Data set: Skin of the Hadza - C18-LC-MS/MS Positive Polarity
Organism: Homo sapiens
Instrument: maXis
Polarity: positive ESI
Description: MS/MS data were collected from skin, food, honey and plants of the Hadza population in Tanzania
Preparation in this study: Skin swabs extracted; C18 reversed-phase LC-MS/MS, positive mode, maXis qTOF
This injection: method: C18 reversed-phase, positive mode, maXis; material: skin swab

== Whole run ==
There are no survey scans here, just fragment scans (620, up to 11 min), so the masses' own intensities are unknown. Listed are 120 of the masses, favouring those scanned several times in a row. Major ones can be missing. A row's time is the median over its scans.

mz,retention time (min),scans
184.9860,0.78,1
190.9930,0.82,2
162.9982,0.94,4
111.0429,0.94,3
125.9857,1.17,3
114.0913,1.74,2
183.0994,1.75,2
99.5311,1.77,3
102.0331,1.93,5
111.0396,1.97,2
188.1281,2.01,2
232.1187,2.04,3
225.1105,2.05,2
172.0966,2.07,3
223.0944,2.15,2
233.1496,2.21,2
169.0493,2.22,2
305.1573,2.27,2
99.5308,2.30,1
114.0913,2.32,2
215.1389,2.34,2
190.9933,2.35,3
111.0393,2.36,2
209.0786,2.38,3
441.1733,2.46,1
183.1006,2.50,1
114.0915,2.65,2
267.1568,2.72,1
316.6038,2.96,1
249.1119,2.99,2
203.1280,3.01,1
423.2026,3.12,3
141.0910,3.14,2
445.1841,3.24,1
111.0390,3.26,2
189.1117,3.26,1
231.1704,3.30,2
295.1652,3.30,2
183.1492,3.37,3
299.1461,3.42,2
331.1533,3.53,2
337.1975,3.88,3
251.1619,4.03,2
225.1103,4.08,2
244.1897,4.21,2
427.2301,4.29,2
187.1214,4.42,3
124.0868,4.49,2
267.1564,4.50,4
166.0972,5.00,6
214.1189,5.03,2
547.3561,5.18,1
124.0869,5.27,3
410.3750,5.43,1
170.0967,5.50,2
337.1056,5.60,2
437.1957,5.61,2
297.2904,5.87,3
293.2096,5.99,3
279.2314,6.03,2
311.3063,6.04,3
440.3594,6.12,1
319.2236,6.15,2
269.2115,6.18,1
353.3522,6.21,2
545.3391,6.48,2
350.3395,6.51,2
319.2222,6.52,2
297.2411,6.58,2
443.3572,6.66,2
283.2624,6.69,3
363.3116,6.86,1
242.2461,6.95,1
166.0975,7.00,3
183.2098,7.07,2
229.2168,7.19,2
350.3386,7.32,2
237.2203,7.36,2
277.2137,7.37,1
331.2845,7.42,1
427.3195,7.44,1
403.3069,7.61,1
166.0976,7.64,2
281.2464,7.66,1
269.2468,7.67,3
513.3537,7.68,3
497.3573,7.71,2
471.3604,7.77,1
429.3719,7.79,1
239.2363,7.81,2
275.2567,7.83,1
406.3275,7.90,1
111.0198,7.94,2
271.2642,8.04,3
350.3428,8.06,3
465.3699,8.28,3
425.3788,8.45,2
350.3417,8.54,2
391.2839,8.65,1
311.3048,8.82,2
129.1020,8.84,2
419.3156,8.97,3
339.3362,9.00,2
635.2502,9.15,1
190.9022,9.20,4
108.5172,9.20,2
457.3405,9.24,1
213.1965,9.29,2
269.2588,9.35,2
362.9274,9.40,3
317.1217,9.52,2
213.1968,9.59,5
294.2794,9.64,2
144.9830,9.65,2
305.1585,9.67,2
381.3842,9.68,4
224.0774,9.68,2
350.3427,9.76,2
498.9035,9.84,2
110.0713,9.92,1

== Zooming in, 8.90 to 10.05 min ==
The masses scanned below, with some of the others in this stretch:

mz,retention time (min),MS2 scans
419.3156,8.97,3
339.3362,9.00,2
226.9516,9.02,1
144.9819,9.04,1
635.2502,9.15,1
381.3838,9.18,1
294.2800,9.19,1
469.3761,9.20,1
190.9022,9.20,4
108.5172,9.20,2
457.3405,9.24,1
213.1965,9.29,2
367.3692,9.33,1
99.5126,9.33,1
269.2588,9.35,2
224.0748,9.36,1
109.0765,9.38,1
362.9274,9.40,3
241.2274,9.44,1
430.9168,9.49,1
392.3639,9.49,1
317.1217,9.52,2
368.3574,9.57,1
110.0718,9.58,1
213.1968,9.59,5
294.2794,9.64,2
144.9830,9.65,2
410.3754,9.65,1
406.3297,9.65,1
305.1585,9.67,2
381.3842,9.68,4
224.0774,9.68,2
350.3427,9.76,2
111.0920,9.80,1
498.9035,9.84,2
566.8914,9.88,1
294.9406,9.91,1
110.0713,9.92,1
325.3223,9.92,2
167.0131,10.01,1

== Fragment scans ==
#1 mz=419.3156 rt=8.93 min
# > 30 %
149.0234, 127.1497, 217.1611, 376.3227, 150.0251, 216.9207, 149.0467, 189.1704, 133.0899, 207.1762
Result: Best ion formula, uncertain: C26H43O4+. Some main peaks are unassigned, so the spectrum may be mixed.

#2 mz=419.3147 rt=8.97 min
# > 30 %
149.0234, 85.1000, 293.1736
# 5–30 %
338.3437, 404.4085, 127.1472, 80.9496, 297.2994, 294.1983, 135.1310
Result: Best ion formula, uncertain: C26H43O4+. Some main peaks are unassigned, so the spectrum may be mixed.

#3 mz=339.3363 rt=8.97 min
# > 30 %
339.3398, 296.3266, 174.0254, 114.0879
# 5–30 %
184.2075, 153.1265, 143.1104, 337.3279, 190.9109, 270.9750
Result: No confident match or formula.

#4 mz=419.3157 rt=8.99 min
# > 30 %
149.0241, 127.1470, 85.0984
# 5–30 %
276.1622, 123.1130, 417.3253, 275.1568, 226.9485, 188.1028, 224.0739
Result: Best ion formula, uncertain: C26H43O4+. Some main peaks are unassigned, so the spectrum may be mixed.

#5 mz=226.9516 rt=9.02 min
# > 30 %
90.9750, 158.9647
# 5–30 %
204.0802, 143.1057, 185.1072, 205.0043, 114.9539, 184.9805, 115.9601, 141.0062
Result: Likely salt cluster ion. This scan alone may not settle the call. Estimated probability 0.78.

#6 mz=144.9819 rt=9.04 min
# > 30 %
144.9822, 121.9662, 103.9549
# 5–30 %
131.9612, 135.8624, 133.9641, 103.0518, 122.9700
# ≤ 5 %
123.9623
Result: Likely inorganic or metal-containing ion. Estimated probability 0.80.

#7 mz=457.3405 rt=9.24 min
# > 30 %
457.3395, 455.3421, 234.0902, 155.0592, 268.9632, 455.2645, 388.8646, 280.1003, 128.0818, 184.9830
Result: Best ion formula, uncertain: C24H51NaO4P+. This scan alone may not settle the call. Some main peaks are unassigned, so the spectrum may be mixed.

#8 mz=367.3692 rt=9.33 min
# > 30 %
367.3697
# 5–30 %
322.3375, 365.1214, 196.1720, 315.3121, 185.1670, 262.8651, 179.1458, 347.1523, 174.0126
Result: Best ion formula, uncertain: C23H47N2O+. Some main peaks are unassigned, so the spectrum may be mixed.

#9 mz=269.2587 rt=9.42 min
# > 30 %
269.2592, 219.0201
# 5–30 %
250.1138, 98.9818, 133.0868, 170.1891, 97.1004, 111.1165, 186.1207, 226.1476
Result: Low-mass fragments fit 111.1165 C8H15+, 97.1004 C7H13+.

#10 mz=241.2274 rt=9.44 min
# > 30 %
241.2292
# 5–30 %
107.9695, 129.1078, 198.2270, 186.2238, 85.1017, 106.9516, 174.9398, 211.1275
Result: Best ion formula, uncertain: C14H29N2O+. This scan alone may not settle the call.

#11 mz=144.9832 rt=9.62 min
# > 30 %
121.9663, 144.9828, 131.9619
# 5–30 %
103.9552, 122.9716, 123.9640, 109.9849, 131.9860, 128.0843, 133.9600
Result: Likely inorganic or metal-containing ion. This scan alone may not settle the call. Estimated probability 0.68.

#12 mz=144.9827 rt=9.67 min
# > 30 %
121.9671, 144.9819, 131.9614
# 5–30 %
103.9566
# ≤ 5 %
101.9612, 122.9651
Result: Likely inorganic or metal-containing ion. This scan alone may not settle the call. Estimated probability 0.74.

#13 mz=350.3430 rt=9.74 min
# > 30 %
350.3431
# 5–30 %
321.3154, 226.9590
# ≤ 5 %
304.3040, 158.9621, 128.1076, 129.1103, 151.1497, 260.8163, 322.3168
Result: Best ion formula, uncertain: C23H44NO+. Another ion of the same compound would help confirm this.

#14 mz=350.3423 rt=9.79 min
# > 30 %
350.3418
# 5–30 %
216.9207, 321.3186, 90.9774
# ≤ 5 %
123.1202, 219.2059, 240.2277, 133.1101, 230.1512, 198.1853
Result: Not annotated.

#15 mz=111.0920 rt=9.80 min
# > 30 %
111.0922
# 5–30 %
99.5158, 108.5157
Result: Ion formula C6H11N2+; adduct and structure open. This scan alone may not settle the call.

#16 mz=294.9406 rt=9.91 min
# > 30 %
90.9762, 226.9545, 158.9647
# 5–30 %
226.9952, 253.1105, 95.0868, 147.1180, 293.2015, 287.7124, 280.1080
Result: Unassigned.

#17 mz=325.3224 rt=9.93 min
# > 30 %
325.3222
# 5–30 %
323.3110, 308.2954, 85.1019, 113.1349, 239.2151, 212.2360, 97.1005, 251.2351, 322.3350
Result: Losses from the precursor: NH3 to 308.2954. Low-mass fragments fit 97.1005 C7H13+, 85.1019 C6H13+.

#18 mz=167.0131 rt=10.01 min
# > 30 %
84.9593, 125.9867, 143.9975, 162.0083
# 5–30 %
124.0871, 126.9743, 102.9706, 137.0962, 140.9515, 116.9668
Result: Reads as calcium adduct ion (CaC5H7N2O2+). Estimated probability 0.86.

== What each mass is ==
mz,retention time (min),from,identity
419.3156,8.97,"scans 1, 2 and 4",tentatively C26H43O4+ (the spectrum may be mixed)
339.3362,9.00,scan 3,not assigned
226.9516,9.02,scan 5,probably a salt cluster ion
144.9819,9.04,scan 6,probably an inorganic or metal-containing ion
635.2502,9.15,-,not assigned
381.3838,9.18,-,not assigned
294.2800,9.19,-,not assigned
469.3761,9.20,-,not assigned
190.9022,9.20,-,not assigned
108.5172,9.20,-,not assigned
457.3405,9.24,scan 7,tentatively C24H51NaO4P+ (the spectrum may be mixed)
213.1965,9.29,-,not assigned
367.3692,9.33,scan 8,tentatively C23H47N2O+ (the spectrum may be mixed)
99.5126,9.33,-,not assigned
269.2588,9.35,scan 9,not assigned
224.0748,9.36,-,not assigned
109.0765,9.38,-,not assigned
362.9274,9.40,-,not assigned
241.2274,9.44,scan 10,tentatively C14H29N2O+
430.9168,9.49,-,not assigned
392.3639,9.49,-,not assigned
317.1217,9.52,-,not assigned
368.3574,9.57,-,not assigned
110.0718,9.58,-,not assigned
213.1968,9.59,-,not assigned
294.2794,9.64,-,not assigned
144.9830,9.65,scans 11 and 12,probably an inorganic or metal-containing ion
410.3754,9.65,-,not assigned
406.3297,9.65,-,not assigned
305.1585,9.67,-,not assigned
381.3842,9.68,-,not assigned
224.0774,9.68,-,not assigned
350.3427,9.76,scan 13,tentatively C23H44NO+
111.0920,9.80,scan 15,probably C6H11N2+
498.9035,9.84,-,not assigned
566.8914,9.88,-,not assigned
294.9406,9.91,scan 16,not assigned
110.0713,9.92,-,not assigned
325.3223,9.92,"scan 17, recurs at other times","not assigned (perhaps background, or a peak's tail)"
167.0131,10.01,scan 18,probably a calcium adduct ion